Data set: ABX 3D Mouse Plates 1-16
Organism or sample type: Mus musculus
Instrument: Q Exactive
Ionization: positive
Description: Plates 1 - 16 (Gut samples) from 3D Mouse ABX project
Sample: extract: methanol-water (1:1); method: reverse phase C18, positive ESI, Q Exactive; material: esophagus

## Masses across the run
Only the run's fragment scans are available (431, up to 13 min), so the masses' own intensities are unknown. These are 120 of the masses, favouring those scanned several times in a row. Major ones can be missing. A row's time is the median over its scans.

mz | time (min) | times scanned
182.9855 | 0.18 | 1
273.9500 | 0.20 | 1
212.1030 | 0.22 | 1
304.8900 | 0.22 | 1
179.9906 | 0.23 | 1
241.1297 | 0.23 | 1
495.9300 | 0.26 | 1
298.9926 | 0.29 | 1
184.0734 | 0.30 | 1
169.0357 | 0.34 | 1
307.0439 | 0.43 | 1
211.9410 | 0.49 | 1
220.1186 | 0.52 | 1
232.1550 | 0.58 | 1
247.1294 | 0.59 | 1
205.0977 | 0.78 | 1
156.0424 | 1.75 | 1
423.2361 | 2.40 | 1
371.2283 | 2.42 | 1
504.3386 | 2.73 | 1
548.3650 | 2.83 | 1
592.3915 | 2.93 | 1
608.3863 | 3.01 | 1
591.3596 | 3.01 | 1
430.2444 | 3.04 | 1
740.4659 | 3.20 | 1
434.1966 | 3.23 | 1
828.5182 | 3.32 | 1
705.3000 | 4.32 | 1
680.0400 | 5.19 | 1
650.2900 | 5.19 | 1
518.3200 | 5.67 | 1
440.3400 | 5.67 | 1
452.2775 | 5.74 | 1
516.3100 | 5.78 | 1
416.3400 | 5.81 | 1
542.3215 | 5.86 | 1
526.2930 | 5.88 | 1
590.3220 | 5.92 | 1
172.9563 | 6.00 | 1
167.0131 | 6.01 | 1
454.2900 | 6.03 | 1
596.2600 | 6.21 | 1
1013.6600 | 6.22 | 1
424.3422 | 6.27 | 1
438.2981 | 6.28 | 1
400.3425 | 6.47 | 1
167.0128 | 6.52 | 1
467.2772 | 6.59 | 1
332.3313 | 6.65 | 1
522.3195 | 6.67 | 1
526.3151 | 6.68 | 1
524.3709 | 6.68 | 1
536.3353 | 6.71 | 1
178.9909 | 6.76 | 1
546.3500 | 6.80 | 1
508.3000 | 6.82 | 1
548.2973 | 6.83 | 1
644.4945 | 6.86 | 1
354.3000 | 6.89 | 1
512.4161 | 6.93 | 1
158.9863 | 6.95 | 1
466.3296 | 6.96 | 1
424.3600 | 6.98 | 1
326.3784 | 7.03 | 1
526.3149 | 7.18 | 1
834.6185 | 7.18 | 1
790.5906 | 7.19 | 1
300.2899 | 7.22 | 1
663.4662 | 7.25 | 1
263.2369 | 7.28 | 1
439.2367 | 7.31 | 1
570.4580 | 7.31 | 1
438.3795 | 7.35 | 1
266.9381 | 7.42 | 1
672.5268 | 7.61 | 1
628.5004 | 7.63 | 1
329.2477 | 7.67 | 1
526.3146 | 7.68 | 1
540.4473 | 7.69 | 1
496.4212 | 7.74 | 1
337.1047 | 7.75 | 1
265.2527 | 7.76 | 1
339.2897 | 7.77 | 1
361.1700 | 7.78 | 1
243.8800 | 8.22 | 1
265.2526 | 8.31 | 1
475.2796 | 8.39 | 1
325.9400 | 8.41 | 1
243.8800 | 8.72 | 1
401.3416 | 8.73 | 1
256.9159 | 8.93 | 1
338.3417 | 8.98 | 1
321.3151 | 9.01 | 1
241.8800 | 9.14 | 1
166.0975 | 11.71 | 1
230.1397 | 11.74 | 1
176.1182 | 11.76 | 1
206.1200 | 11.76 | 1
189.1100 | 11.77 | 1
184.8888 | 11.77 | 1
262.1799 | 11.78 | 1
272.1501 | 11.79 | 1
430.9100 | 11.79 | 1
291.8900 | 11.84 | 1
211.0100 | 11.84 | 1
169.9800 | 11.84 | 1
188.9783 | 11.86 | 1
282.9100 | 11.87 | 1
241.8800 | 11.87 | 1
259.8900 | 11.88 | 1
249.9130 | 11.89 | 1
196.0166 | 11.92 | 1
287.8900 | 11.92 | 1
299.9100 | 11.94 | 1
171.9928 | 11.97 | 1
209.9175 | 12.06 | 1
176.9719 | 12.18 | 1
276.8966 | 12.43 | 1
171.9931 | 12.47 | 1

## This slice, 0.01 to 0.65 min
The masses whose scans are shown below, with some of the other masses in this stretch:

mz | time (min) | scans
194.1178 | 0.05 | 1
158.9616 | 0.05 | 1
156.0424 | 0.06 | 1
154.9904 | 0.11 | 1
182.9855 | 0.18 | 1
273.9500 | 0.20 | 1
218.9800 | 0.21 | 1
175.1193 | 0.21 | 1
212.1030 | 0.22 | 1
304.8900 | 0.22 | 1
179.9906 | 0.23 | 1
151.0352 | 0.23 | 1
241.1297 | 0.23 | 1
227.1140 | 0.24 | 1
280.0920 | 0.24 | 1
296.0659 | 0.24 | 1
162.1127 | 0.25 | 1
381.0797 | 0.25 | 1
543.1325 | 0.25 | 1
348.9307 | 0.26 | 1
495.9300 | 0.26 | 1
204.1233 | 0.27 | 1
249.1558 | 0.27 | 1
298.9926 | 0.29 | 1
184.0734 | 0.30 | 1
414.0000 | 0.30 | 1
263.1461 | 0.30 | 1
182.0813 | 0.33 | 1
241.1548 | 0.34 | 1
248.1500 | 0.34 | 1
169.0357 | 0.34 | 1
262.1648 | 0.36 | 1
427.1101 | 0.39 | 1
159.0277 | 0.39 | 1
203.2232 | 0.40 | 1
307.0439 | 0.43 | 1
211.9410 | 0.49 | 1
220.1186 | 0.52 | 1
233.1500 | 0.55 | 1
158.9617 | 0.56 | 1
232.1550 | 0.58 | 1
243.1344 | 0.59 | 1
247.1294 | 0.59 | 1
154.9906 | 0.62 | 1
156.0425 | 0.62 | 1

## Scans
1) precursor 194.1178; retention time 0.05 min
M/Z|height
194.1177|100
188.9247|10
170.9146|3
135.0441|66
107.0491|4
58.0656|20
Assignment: [M]+ of C11H16NO2; best candidate, uncertain: (4-carboxyphenyl)methyl-trimethylazanium, C[N+](C)(C)Cc1ccc(C(=O)O)cc1.
Chance of each structure for C11H16NO2 [M]+:
  (4-carboxyphenyl)methyl-trimethylazanium, C[N+](C)(C)Cc1ccc(C(=O)O)cc1: 57%
  (3-carboxyphenyl)methyl-trimethylazanium, C[N+](C)(C)Cc1cccc(C(=O)O)c1: 6%
  other: 37%
Peaks:
  m/z 58.0656 C3H8N+ (C8H8O2 lost)
  m/z 107.0491 C7H7O+ (C4H9NO lost)
  m/z 135.0441 C8H7O2+ (C3H9N lost)
  m/z 194.1177 precursor

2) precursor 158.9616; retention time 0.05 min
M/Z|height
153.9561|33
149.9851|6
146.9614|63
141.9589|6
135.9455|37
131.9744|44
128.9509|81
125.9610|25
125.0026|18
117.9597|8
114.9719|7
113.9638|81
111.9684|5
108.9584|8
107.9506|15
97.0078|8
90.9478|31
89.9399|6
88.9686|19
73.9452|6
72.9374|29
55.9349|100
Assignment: Likely salt cluster ion.

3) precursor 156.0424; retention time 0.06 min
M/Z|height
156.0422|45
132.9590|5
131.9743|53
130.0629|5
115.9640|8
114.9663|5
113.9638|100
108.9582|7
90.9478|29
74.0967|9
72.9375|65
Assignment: Likely inorganic or metal-containing ion. This scan alone may not settle the call.

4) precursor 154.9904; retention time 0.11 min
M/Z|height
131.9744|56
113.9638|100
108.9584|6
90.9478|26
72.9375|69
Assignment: Likely inorganic or metal-containing ion.

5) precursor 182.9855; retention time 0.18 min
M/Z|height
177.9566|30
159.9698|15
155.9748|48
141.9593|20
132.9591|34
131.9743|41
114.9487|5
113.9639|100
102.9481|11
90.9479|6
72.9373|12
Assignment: Likely inorganic or metal-containing ion.

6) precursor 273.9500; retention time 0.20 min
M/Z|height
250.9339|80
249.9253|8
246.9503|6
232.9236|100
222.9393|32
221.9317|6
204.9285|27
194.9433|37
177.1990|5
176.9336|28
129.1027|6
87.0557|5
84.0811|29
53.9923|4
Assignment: Likely inorganic or metal-containing ion.

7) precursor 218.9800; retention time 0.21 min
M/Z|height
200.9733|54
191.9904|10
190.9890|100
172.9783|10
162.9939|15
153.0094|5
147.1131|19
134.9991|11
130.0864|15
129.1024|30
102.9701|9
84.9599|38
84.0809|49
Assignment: Likely inorganic or metal-containing ion. This scan alone may not settle the call.

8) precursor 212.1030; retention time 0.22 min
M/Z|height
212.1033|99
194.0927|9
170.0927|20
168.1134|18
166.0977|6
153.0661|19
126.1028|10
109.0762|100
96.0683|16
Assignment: Likely N-Acetyl-3-methylhistidine, CC(=O)NC(Cc1cncn1C)C(=O)O (C9H13N3O3, [M+H]+). Likely class: Carboxylic acids and derivatives.
Chance of each structure for C9H13N3O3 [M+H]+:
  N-Acetyl-3-methylhistidine, CC(=O)NC(Cc1cncn1C)C(=O)O: 71%
  N-Acetyl-1-methyl-histidine, CC(=O)NC(Cc1cn(C)cn1)C(=O)O: 7%
  other: 22%
Peaks:
  m/z 109.0762 C6H9N2+ (C3H5NO3 lost)
  m/z 126.1028 C6H12N3+ (C3H2O3 lost)
  m/z 153.0661 C7H9N2O2+ (piece *C(Cc1cncn1C)C(=O)O)
  m/z 166.0977 C8H12N3O+ (CH2O2 lost)
  m/z 168.1134 C8H14N3O+ (CO2 lost)
  m/z 170.0927 C7H12N3O2+ (C2H2O lost)
  m/z 194.0927 C9H12N3O2+ (H2O lost)
  m/z 212.1033 precursor

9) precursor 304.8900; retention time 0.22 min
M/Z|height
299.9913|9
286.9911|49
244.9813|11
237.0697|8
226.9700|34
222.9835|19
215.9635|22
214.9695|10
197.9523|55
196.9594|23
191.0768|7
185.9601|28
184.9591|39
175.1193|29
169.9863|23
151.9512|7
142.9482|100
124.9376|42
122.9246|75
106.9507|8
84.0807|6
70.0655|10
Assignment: Likely inorganic or metal-containing ion.

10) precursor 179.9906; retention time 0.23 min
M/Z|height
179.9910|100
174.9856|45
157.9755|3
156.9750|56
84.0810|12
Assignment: Likely inorganic or metal-containing ion.

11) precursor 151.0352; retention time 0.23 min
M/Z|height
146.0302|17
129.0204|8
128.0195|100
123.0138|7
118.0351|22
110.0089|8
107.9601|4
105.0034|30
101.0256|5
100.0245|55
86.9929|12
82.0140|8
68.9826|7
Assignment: Probably not a sample metabolite as such: magnesium adduct ion, MgC5H7N2O2+.

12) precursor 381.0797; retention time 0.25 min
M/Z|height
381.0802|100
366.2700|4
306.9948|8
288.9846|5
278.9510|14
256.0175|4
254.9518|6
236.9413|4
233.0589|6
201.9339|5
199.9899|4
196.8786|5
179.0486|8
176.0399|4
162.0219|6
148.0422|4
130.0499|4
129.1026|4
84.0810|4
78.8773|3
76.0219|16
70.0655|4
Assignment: Low-mass fragments fit 130.0499 C5H8NO3+, 129.1026 C6H13N2O+, 84.0810 C5H10N+, 70.0655 C4H8N+.

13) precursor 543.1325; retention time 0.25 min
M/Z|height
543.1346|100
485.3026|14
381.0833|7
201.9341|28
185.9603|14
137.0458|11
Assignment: The ion is C21H28NaO15+. This scan alone may not settle the call.

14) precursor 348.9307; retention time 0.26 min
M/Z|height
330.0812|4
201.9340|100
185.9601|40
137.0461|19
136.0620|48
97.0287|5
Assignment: Likely inorganic or metal-containing ion.

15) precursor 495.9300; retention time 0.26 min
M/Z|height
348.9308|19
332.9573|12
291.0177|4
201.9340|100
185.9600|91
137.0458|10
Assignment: Likely inorganic or metal-containing ion.

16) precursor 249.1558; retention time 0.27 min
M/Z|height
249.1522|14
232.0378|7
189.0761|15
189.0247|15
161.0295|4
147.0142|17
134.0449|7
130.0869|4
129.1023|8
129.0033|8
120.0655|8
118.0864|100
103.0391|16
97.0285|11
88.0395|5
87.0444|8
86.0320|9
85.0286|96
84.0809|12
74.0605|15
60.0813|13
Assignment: Low-mass fragments fit 129.1023 C6H13N2O+, 120.0655 C4H10NO3+, 118.0864 C5H12NO2+, 97.0285 C5H5O2+, 87.0444 C4H7O2+, 85.0286 C4H5O2+, 84.0809 C5H10N+, 74.0605 C3H8NO+, 60.0813 C3H10N+. Candidate ion formulas, none certain: C9H21N4O4+, score 0.21.

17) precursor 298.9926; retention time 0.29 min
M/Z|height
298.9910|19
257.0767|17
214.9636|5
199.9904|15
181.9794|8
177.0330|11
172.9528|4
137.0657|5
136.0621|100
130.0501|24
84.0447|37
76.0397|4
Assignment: Low-mass fragments fit 84.0447 C4H6NO+.

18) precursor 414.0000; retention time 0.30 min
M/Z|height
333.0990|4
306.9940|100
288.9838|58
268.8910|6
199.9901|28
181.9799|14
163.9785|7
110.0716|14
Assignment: Low-mass fragments fit 110.0716 C5H8N3+. Candidate ion formulas, none certain: C12H10N5O8P2+, score 0.15.

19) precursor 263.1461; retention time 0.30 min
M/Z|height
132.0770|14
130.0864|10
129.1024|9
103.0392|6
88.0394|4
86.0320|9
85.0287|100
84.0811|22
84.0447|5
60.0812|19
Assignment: The ion is C8H19N6O4+. This scan alone may not settle the call.
Peaks:
  m/z 60.0812 C3H10N+
  m/z 84.0447 C4H6NO+ (C4H13N5O3 lost)
  m/z 84.0811 C5H10N+ (C3H9N5O4 lost)
  m/z 85.0287 C4H5O2+ (C4H14N6O2 lost)
  m/z 88.0394 C3H6NO2+ (C5H13N5O2 lost)
  m/z 103.0392 C4H7O3+ (C4H12N6O lost)
  m/z 129.1024 C6H13N2O+ (C2H6N4O3 lost)
  m/z 132.0770 C4H10N3O2+ (C4H9N3O2 lost)

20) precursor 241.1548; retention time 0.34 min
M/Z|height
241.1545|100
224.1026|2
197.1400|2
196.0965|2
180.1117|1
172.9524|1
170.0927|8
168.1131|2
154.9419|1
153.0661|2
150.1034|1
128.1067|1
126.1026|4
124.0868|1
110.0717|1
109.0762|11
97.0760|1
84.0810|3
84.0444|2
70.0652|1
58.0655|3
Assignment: The ion is C12H21N2O3+. Likely class: Carboxylic acids and derivatives. This scan alone may not settle the call.
Chance of each structure for C12H20N2O3 [M+H]+:
  6-amino-2-(hex-5-ynoylamino)hexanoic acid, C#CCCCC(=O)NC(CCCCN)C(=O)O: 10%
  O=C(NC1(C(=O)O)CCCC1)C1CCCCN1: 5%
  other: 85%
Peaks:
  m/z 58.0655 C3H8N+ (C9H13NO3 lost)
  m/z 70.0652 C4H8N+ (C8H13NO3 lost)
  m/z 84.0444 C4H6NO+ (C8H15NO2 lost)
  m/z 84.0810 C5H10N+ (C7H11NO3 lost)
  m/z 97.0760 C5H9N2+ (C7H12O3 lost)
  m/z 109.0762 C6H9N2+ (C6H12O3 lost)
  m/z 153.0661 C7H9N2O2+ (C5H12O lost)
  m/z 196.0965 C10H14NO3+ (C2H7N lost)
  m/z 241.1545 precursor

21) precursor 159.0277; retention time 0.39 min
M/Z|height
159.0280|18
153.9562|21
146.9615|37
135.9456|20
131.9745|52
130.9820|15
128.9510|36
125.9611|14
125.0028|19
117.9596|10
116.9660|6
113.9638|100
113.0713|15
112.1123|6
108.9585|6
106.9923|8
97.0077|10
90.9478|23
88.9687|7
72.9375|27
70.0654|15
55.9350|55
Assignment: Likely inorganic or metal-containing ion. This scan alone may not settle the call.

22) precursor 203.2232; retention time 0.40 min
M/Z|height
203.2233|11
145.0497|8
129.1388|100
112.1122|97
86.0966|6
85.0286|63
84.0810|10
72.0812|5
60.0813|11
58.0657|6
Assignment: Best structure, with high confidence: Spermine, NCCCNCCCCNCCCN (C10H26N4, [M+H]+). Some main peaks are unassigned, so the spectrum may be mixed.

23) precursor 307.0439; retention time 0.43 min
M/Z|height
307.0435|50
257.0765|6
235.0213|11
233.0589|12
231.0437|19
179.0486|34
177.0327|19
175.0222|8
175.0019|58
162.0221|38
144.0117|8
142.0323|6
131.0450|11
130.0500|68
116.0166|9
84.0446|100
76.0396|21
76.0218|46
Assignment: [M+K]+ of C10H12N4O5; best candidate, uncertain: Inosine, O=c1nc[nH]c2c1ncn2C1OC(CO)C(O)C1O. This ion alone may not settle the call.
Peaks:
  m/z 76.0396 C2H6NO2+
  m/z 84.0446 C4H6NO+
  m/z 130.0500 C5H8NO3+ (C5H4KN3O2 lost)
  m/z 131.0450 C4H7N2O3+ (C6H5KN2O2 lost)
  m/z 175.0019 C5H4KN4O+ (C5H8O4 lost)
  m/z 307.0435 precursor

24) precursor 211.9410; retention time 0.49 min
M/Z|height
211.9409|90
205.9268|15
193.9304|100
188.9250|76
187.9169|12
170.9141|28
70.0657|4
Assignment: Likely inorganic or metal-containing ion.

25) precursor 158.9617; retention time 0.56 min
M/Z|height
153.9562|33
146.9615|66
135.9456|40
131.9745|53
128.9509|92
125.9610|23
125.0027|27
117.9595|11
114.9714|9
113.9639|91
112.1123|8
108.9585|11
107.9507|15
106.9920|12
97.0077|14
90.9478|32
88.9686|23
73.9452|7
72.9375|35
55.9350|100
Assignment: Likely salt cluster ion.

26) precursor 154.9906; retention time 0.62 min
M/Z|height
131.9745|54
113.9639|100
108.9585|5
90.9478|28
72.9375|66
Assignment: Likely inorganic or metal-containing ion.

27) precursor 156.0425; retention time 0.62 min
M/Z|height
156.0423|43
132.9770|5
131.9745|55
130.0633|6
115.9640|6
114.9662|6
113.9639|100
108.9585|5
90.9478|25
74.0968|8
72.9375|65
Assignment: Likely inorganic or metal-containing ion. This scan alone may not settle the call.

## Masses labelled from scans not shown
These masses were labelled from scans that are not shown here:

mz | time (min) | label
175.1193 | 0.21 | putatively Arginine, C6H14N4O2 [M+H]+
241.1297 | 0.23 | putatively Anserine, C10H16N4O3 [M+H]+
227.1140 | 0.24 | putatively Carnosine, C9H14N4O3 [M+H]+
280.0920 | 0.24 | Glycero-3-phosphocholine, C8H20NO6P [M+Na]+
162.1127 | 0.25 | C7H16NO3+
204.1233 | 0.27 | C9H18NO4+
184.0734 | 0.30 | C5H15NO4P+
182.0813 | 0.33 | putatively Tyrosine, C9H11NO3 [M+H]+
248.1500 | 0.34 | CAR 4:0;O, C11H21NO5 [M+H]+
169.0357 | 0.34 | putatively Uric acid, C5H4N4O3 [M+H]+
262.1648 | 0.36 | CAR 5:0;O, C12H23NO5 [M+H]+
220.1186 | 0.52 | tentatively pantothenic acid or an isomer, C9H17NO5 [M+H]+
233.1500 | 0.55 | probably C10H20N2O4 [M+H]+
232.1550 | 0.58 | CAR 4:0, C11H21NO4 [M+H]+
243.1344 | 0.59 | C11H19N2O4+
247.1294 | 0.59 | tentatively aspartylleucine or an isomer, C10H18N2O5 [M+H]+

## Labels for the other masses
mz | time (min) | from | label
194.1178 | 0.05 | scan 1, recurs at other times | tentatively (4-carboxyphenyl)methyl-trimethylazanium, C11H16NO2 [M]+, usually a lab contaminant (perhaps background, or a peak's tail)
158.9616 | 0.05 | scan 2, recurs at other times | probably a salt cluster ion (perhaps background, or a peak's tail)
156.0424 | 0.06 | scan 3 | probably an inorganic or metal-containing ion
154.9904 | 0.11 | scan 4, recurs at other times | probably an inorganic or metal-containing ion (perhaps background, or a peak's tail)
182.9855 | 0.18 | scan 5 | probably an inorganic or metal-containing ion
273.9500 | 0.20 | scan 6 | probably an inorganic or metal-containing ion
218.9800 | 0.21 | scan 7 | probably an inorganic or metal-containing ion
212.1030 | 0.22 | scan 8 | likely N-Acetyl-3-methylhistidine, C9H13N3O3 [M+H]+
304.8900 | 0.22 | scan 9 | probably an inorganic or metal-containing ion
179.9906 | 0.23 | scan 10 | probably an inorganic or metal-containing ion
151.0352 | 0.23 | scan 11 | probably a magnesium adduct ion
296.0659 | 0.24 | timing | probably [M+K]+ of the molecule that gives 280.0920 (Glycero-3-phosphocholine)
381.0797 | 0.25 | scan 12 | unlabelled
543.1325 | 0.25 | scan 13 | probably C21H28NaO15+
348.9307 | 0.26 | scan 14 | probably an inorganic or metal-containing ion
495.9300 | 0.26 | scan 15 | probably an inorganic or metal-containing ion
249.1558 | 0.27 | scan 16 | unlabelled
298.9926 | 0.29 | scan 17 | unlabelled
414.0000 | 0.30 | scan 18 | unlabelled
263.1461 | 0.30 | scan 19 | probably C8H19N6O4+
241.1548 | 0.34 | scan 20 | probably C12H21N2O3+
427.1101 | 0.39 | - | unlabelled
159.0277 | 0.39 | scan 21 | probably an inorganic or metal-containing ion
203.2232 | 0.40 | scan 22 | likely Spermine, C10H26N4 [M+H]+ (the spectrum may be mixed)
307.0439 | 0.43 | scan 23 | tentatively Inosine, C10H12N4O5 [M+K]+
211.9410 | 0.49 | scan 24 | probably an inorganic or metal-containing ion
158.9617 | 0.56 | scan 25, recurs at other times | probably a salt cluster ion (perhaps background, or a peak's tail)
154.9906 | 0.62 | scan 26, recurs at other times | probably an inorganic or metal-containing ion (perhaps background, or a peak's tail)
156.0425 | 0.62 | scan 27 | probably an inorganic or metal-containing ion

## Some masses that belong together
- At 0.24 min, 2 masses probably come from one molecule, Glycero-3-phosphocholine (C8H20NO6P): 280.0920 [M+Na]+ and 296.0659 [M+K]+.